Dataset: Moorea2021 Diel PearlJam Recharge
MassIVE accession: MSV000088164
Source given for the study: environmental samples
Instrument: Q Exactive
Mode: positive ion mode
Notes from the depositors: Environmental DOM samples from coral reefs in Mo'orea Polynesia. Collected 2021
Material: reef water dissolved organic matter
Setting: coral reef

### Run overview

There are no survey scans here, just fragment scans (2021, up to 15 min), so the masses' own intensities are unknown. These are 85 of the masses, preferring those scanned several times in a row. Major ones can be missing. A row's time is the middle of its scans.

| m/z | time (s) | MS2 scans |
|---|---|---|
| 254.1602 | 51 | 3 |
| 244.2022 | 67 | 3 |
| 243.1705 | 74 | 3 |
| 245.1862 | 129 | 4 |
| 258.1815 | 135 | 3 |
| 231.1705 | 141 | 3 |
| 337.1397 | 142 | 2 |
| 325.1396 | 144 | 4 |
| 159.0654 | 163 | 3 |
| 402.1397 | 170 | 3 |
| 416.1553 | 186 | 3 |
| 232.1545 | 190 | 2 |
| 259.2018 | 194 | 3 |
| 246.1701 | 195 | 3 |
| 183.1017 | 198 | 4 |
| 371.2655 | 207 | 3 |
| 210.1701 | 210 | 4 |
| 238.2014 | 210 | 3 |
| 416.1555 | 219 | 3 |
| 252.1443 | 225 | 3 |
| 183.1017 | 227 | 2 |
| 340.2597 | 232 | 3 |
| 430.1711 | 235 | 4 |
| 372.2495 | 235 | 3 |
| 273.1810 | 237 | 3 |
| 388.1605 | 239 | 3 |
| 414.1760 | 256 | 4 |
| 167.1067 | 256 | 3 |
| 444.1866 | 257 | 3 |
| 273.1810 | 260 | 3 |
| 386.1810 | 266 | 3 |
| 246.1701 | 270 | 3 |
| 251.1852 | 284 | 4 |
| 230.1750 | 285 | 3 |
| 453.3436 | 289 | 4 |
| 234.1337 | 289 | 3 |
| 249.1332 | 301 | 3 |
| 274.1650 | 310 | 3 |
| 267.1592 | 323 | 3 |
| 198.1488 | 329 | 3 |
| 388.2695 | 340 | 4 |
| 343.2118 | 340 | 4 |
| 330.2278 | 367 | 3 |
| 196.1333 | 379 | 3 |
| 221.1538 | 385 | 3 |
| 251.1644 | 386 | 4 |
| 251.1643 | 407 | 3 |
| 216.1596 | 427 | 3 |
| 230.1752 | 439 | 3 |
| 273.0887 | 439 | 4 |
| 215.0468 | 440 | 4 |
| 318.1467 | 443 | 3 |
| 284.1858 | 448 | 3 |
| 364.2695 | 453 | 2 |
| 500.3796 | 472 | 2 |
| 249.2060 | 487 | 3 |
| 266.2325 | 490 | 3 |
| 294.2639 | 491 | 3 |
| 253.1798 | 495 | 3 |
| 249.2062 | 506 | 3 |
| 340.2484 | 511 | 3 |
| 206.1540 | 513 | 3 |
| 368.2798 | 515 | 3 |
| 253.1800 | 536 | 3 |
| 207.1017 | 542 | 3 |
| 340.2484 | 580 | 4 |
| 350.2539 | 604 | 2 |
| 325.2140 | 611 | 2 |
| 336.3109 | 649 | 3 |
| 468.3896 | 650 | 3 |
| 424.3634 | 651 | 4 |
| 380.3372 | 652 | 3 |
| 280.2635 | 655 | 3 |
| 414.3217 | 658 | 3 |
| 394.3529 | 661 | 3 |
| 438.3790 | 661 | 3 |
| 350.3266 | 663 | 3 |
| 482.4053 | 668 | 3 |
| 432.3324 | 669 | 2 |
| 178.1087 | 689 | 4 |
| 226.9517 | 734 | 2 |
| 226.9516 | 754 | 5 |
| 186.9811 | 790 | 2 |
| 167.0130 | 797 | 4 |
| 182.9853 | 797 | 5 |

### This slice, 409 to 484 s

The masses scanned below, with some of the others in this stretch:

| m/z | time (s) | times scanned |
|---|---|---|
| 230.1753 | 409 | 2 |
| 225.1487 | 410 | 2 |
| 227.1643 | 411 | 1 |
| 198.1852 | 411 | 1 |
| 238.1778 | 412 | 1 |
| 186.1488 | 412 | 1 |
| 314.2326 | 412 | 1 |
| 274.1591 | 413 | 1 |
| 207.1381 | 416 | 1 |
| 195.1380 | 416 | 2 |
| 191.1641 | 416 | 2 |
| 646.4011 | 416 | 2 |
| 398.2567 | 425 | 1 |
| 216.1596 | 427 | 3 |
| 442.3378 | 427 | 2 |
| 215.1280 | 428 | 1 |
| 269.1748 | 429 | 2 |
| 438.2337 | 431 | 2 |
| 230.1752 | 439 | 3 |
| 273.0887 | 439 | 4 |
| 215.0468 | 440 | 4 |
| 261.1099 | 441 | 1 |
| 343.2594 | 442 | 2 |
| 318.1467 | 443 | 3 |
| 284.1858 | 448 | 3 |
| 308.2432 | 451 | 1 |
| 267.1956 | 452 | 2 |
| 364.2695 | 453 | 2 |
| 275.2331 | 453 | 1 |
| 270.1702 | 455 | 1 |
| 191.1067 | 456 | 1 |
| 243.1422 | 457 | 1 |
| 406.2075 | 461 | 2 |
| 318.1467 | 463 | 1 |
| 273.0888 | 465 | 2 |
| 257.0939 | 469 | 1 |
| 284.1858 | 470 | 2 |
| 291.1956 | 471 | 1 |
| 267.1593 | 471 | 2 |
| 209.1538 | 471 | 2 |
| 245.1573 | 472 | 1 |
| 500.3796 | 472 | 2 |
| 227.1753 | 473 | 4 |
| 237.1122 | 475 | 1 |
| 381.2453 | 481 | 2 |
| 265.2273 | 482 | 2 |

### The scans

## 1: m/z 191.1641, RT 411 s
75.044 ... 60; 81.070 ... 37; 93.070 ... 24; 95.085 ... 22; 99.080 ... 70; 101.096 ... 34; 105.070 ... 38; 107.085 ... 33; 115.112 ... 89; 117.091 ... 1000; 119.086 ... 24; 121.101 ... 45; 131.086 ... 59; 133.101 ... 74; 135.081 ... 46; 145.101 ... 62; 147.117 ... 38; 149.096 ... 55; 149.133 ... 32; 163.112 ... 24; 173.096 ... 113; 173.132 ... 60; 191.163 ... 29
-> Likely formula C10H22O3 ([M+H]+, ion C10H23O3+). (p = 0.95).
Peak formulas, by exact mass: 75.044 C3H7O2+ (loss of C7H16O); 99.080 C6H11O+; 115.112 C7H15O+ (loss of C3H8O2); 117.091 C6H13O2+ (loss of C4H10O); 121.101 C9H13+; 191.163 precursor

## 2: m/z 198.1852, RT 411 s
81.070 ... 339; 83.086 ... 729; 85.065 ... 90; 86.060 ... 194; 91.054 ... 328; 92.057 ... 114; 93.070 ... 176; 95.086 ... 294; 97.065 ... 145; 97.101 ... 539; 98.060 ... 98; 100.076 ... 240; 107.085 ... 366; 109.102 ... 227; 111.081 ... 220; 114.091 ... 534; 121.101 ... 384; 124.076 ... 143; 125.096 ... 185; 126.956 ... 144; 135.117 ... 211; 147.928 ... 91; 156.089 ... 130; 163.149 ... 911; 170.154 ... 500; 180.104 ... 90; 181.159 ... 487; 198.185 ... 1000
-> The ion is C12H24NO+. (p = 1.00).
Peak formulas, by exact mass: 81.070 C6H9+ (loss of C6H15NO); 83.086 C6H11+ (loss of C6H13NO); 85.065 C5H9O+ (loss of C7H15N); 86.060 C4H8NO+ (loss of C8H16); 91.054 C7H7+; 93.070 C7H9+; 95.086 C7H11+ (loss of C5H13NO); 97.065 C6H9O+ (loss of C6H15N); 97.101 C7H13+ (loss of C5H11NO); 98.060 C5H8NO+ (loss of C7H16); 100.076 C5H10NO+ (loss of C7H14); 107.085 C8H11+; 109.102 C8H13+ (loss of C4H11NO); 111.081 C7H11O+ (loss of C5H13N); 114.091 C6H12NO+ (loss of C6H12); 121.101 C9H13+; 125.096 C8H13O+ (loss of C4H11N); 135.117 C10H15+; 163.149 C12H19+ (loss of H2O + NH3); 170.154 C10H20NO+ (loss of C2H4); 181.159 C12H21O+ (loss of NH3); 198.185 precursor

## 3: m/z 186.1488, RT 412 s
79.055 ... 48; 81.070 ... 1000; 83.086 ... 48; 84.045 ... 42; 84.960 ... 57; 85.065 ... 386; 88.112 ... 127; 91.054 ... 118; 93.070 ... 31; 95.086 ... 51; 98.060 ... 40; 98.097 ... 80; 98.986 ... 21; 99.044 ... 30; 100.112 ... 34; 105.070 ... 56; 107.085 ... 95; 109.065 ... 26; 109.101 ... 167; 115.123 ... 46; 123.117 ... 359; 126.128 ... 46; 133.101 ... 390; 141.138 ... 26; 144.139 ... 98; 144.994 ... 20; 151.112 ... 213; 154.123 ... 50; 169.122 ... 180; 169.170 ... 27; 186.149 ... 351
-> The ion is C10H20NO2+. (p = 1.00).
Peak formulas, by exact mass: 79.055 C6H7+; 81.070 C6H9+ (loss of C4H11NO2); 83.086 C6H11+ (loss of C4H9NO2); 84.045 C4H6NO+ (loss of C6H14O); 85.065 C5H9O+ (loss of C5H11NO); 88.112 C5H14N+ (loss of C5H6O2); 91.054 C7H7+; 95.086 C7H11+ (loss of C3H9NO2); 98.060 C5H8NO+ (loss of C5H12O); 98.097 C6H12N+ (loss of C4H8O2); 105.070 C8H9+; 107.085 C8H11+; 109.101 C8H13+ (loss of C2H7NO2); 123.117 C9H15+ (loss of CH5NO2); 126.128 C8H16N+ (loss of C2H4O2); 133.101 C10H13+ (loss of 2 H2O + NH3); 144.139 C8H18NO+ (loss of C2H2O); 151.112 C10H15O+ (loss of H2O + NH3); 154.123 C9H16NO+ (loss of CH4O); 169.122 C10H17O2+ (loss of NH3); 186.149 precursor

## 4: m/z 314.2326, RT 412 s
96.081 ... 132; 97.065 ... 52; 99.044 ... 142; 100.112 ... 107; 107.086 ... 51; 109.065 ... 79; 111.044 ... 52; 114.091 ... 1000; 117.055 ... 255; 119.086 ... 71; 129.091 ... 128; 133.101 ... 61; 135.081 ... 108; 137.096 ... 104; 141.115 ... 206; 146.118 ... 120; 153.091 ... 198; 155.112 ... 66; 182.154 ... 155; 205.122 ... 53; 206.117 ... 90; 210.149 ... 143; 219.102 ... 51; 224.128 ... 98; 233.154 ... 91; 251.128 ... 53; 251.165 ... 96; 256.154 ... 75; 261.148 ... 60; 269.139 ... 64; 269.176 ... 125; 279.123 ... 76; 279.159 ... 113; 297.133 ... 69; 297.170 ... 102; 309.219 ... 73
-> The ion is C17H32NO4+. (p = 0.95).
Peak formulas, by exact mass: 96.081 C6H10N+; 97.065 C6H9O+; 99.044 C5H7O2+; 100.112 C6H14N+; 107.086 C8H11+; 109.065 C7H9O+; 111.044 C6H7O2+; 114.091 C6H12NO+; 117.055 C5H9O3+ (loss of C12H23NO); 119.086 C9H11+; 129.091 C7H13O2+ (loss of C10H19NO2); 133.101 C10H13+; 135.081 C9H11O+; 137.096 C9H13O+ (loss of C8H19NO3); 146.118 C7H16NO2+ (loss of C10H16O2); 153.091 C9H13O2+ (loss of C8H19NO2); 182.154 C11H20NO+ (loss of C6H12O3); 210.149 C12H20NO2+ (loss of C5H12O2); 233.154 C15H21O2+; 251.165 C15H23O3+; 256.154 C13H22NO4+ (loss of C4H10); 269.176 C15H25O4+ (loss of C2H7N)

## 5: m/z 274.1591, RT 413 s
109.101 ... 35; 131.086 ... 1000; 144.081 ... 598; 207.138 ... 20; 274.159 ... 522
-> Likely formula C20H19N ([M+H]+, ion C20H20N+). (p = 0.95).
Peak formulas, by exact mass: 131.086 C10H11+ (loss of C10H9N); 144.081 C10H10N+ (loss of C10H10); 274.159 precursor

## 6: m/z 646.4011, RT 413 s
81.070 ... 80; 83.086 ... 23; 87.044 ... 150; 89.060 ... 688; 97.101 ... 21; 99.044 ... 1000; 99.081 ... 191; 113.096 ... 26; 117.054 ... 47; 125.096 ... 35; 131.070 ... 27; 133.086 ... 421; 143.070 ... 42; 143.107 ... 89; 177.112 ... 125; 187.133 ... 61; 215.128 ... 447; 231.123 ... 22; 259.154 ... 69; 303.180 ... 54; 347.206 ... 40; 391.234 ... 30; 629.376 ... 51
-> Likely formula C29H56O14 ([M+NH4]+, ion C29H60NO14+). (p = 0.97). Class: Carboxylic acids and derivatives.
Candidates for C29H56O14 [M+NH4]+, with the chance of each: C#CCOCCOCCOCCOCCOCCOCCOCCOCCOCCOCCOCCOCCOCCO, p=0.21; other, p=0.79
Peak formulas, by exact mass: 81.070 C6H9+; 87.044 C4H7O2+; 89.060 C4H9O2+; 99.044 C5H7O2+; 99.081 C6H11O+; 117.054 C5H9O3+; 133.086 C6H13O3+; 143.070 C7H11O3+; 143.107 C8H15O2+; 177.112 C8H17O4+; 187.133 C10H19O3+; 215.128 C11H19O4+; 259.154 C13H23O5+; 303.180 C15H27O6+; 347.206 C17H31O7+; 629.376 C29H57O14+ (loss of NH3)

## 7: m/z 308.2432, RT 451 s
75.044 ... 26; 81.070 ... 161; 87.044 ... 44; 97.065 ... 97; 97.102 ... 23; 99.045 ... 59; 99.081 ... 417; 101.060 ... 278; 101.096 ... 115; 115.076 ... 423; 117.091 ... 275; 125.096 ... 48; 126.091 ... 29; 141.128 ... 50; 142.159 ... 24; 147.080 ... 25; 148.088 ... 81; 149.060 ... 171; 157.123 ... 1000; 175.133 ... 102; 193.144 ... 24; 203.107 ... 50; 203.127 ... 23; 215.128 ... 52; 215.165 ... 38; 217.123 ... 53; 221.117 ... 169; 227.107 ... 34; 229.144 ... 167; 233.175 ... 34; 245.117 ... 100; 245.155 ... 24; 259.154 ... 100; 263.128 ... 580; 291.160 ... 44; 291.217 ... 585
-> Likely formula C15H30O5 ([M+NH4]+, ion C15H34NO5+). (p = 0.87).
Peak formulas, by exact mass: 81.070 C6H9+; 87.044 C4H7O2+; 97.065 C6H9O+; 99.045 C5H7O2+; 99.081 C6H11O+; 101.060 C5H9O2+; 101.096 C6H13O+; 115.076 C6H11O2+; 117.091 C6H13O2+ (loss of C9H21NO3); 125.096 C8H13O+; 141.128 C9H17O+; 157.123 C9H17O2+; 175.133 C9H19O3+ (loss of C6H15NO2); 291.217 C15H31O5+ (loss of NH3)

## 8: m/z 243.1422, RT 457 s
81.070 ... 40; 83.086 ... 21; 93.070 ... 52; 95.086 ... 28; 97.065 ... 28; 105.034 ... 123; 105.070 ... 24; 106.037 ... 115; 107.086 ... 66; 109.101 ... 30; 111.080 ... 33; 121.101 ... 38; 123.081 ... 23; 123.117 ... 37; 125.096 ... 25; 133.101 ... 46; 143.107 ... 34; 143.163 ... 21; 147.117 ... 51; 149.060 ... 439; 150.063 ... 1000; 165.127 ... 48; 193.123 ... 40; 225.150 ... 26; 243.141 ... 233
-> Best ion formula, uncertain: C12H20NO4+. What was isolated is the M+1 isotope of that ion.

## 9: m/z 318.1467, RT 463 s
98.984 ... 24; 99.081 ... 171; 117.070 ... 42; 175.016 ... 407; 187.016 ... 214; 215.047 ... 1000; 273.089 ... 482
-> Losses from the precursor: C2H7N to 273.089. Tentative formulas, best first: C14H25NO5P+ 0.51; C19H21NNaO2+ 0.11. If right, neutral C14H24NO5P, [M+H]+. Under C14H25NO5P+: assigned ions: 273.089 C12H18O5P+, 215.047 C9H12O4P+, 187.016 C7H8O4P+, 175.016 C6H8O4P+, 117.070 C9H9+, 99.081 C6H11O+.

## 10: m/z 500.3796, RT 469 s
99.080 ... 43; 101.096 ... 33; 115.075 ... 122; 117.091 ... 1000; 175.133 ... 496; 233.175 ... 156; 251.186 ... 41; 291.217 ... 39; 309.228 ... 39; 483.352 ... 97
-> Likely PPG (8), CC(O)COC(C)COC(C)COC(C)COC(C)COC(C)COC(C)COC(C)CO (C24H50O9, [M+NH4]+). (p = 0.77). Class: Organooxygen compounds.
Candidates for C24H50O9 [M+NH4]+, with the chance of each: PPG (8), CC(O)COC(C)COC(C)COC(C)COC(C)COC(C)COC(C)COC(C)CO, p=0.77; OCCCOCCCOCCCOCCCOCCCOCCCOCCCOCCCO, p=0.05; CC(O)COC(C)COC(C)COC(C)COCC(C)OCC(C)OCC(C)OCC(C)O, p=0.04; other, p=0.14
Peak formulas, by exact mass: 99.080 C6H11O+; 115.075 C6H11O2+; 117.091 C6H13O2+; 175.133 C9H19O3+; 233.175 C12H25O4+; 251.186 C12H27O5+; 483.352 C24H51O9+ (loss of NH3)

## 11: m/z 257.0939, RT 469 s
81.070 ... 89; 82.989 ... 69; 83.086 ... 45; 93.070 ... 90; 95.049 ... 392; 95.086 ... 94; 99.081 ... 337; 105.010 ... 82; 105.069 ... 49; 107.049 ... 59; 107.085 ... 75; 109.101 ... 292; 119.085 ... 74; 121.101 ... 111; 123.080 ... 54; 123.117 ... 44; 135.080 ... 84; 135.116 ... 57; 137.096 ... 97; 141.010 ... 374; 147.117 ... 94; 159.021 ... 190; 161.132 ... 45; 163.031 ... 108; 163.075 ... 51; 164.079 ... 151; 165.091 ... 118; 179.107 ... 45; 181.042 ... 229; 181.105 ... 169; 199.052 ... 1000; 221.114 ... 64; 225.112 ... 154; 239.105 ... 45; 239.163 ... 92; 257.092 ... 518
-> Fragments with one fitting formula: 147.117 C11H15+, 137.096 C9H13O+, 121.101 C9H13+, 119.085 C9H11+, 109.101 C8H13+, 107.085 C8H11+, 99.081 C6H11O+, 95.086 C7H11+, 95.049 C6H7O+, 93.070 C7H9+, 81.070 C6H9+. Tentative formulas, best first: C12H18O4P+ 0.49.

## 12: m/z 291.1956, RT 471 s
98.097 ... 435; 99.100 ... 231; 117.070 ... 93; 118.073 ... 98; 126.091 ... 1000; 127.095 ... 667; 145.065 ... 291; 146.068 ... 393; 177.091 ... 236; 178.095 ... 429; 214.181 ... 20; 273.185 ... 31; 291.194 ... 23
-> Best ion formula, uncertain: C18H27O3+. A better scan would help confirm this. Some main peaks are unassigned, so the spectrum may be mixed.

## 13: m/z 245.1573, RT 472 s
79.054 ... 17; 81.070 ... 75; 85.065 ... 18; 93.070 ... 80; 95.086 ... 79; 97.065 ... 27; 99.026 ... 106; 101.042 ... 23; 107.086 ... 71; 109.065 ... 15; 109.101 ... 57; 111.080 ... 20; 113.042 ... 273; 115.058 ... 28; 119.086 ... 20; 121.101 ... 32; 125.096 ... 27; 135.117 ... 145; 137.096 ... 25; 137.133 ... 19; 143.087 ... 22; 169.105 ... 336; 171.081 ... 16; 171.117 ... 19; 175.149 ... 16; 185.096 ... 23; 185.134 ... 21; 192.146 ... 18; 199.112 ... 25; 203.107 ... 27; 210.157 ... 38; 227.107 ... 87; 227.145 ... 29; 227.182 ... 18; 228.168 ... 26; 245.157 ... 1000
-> Tentative formulas, best first: C13H25O2S+ 0.87. Under C13H25O2S+: assigned ions: 175.149 C13H19+, 169.105 C10H17S+, 137.133 C10H17+, 137.096 C9H13O+, 135.117 C10H15+, 125.096 C8H13O+, 121.101 C9H13+, 119.086 C9H11+, 115.058 C6H11S+, 113.042 C6H9S+, 111.080 C7H11O+, 109.101 C8H13+, 109.065 C7H9O+, 107.086 C8H11+, 101.042 C5H9S+, 99.026 C5H7S+, 97.065 C6H9O+, 95.086 C7H11+, 93.070 C7H9+, 85.065 C5H9O+, 81.070 C6H9+, 79.054 C6H7+.

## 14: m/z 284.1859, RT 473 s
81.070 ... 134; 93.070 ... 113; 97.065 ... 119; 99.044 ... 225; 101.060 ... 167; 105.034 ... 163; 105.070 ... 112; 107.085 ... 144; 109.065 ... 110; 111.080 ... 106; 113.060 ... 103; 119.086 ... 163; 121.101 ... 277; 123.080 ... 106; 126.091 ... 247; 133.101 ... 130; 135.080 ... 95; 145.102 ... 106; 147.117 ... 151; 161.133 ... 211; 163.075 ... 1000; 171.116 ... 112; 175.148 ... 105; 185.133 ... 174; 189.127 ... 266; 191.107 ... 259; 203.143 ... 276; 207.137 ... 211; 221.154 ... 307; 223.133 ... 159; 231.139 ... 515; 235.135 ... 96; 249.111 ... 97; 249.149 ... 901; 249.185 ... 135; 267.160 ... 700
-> The ion is C15H26NO4+. (p = 1.00).
Peak formulas, by exact mass: 81.070 C6H9+; 93.070 C7H9+ (loss of C8H17NO4); 97.065 C6H9O+ (loss of C9H17NO3); 99.044 C5H7O2+ (loss of C10H19NO2); 101.060 C5H9O2+ (loss of C10H17NO2); 105.034 C7H5O+; 105.070 C8H9+ (loss of C7H17NO4); 107.085 C8H11+ (loss of C7H15NO4); 109.065 C7H9O+ (loss of C8H17NO3); 111.080 C7H11O+ (loss of C8H15NO3); 113.060 C6H9O2+ (loss of C9H17NO2); 119.086 C9H11+ (loss of C6H15NO4); 121.101 C9H13+ (loss of C6H13NO4); 123.080 C8H11O+ (loss of C7H15NO3); 133.101 C10H13+ (loss of C5H13NO4); 135.080 C9H11O+ (loss of C6H15NO3); 145.102 C11H13+; 147.117 C11H15+ (loss of C4H11NO4); 161.133 C12H17+ (loss of C3H9NO4); 175.148 C13H19+ (loss of C2H7NO4); 185.133 C14H17+; 189.127 C13H17O+; 191.107 C12H15O2+; 203.143 C14H19O+; 207.137 C13H19O2+ (loss of C2H7NO2); 221.154 C14H21O2+ (loss of CH5NO2); 223.133 C13H19O3+ (loss of C2H7NO); 231.139 C15H19O2+ (loss of 2 H2O + NH3); 249.149 C15H21O3+ (loss of H2O + NH3); 267.160 C15H23O4+ (loss of NH3)

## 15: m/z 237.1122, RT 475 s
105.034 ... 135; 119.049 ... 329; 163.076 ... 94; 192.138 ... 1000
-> Best ion formula, uncertain: C13H17O4+. Some main peaks are unassigned, so the spectrum may be mixed.

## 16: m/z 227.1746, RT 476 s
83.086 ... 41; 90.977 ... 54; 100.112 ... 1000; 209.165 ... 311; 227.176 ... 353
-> [M+H]+ of C12H22N2O2; best candidate, uncertain: 1,8-diazacyclotetradecane-2,7-dione, O=C1CCCCC(=O)NCCCCCCN1. (p = 0.65).
Candidates for C12H22N2O2 [M+H]+, with the chance of each: 1,8-diazacyclotetradecane-2,7-dione, O=C1CCCCC(=O)NCCCCCCN1, p=0.65; other, p=0.35
Peak formulas, by exact mass: 83.086 C6H11+ (loss of C6H12N2O2); 100.112 C6H14N+ (loss of C6H9NO2); 209.165 C12H21N2O+ (loss of H2O); 227.176 precursor

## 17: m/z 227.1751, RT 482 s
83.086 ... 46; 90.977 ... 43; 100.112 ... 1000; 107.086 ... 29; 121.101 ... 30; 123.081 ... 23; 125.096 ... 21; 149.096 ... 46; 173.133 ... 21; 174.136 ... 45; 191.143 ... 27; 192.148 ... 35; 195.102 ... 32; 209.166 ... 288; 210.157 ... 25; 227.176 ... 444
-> [M+H]+ of C12H22N2O2; best candidate, uncertain: 1,8-diazacyclotetradecane-2,7-dione, O=C1CCCCC(=O)NCCCCCCN1. (p = 0.62).
Candidates for C12H22N2O2 [M+H]+, with the chance of each: 1,8-diazacyclotetradecane-2,7-dione, O=C1CCCCC(=O)NCCCCCCN1, p=0.62; other, p=0.38
Peak formulas, by exact mass: 83.086 C6H11+ (loss of C6H12N2O2); 100.112 C6H14N+ (loss of C6H9NO2); 149.096 C10H13O+; 209.166 C12H21N2O+ (loss of H2O); 227.176 precursor

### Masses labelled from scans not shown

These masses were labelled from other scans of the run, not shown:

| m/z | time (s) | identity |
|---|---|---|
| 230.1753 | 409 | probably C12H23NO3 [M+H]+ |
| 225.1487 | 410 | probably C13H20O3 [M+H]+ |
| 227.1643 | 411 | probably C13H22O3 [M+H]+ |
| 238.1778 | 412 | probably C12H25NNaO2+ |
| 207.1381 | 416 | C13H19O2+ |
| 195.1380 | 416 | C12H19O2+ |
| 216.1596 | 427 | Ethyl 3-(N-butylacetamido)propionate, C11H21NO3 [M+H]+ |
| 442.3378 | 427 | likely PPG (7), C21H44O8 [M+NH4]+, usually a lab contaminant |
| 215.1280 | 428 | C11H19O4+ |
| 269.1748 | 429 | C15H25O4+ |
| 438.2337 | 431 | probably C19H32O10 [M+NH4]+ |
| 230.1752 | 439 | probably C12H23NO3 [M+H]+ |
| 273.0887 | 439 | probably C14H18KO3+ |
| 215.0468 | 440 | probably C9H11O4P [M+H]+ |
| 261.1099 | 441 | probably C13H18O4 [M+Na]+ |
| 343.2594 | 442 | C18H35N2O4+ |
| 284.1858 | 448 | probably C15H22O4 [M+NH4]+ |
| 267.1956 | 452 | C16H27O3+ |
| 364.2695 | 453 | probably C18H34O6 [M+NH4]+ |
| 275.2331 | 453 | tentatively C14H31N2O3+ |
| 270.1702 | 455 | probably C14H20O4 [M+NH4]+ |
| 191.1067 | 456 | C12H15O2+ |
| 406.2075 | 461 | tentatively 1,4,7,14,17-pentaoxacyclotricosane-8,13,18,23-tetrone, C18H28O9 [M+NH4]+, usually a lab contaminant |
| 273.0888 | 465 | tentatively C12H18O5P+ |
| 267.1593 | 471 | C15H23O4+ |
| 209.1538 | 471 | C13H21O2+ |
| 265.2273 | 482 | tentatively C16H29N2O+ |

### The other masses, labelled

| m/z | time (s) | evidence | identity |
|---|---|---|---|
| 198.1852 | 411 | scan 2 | C12H24NO+ |
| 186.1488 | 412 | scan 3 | C10H20NO2+ |
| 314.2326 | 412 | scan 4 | C17H32NO4+ |
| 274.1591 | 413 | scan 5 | probably C20H19N [M+H]+ |
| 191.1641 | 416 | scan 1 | probably C10H22O3 [M+H]+ |
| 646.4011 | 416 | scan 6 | probably C29H56O14 [M+NH4]+, in a PEG-type series, so probably a contaminant |
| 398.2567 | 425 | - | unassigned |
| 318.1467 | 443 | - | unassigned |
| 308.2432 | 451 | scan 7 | probably C15H30O5 [M+NH4]+ |
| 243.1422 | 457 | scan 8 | perhaps an isotope peak of C12H20NO4+ |
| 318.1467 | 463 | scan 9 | unassigned |
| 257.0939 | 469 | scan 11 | unassigned |
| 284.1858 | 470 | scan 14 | C15H26NO4+ |
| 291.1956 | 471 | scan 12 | tentatively C18H27O3+ (the spectrum may be mixed) |
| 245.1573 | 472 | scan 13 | unassigned |
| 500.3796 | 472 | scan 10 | likely PPG (8), C24H50O9 [M+NH4]+, usually a lab contaminant |
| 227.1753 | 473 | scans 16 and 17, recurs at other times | tentatively 1,8-diazacyclotetradecane-2,7-dione, C12H22N2O2 [M+H]+, usually a lab contaminant (perhaps background, or a peak's tail) |
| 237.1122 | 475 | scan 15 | tentatively C13H17O4+ (the spectrum may be mixed) |
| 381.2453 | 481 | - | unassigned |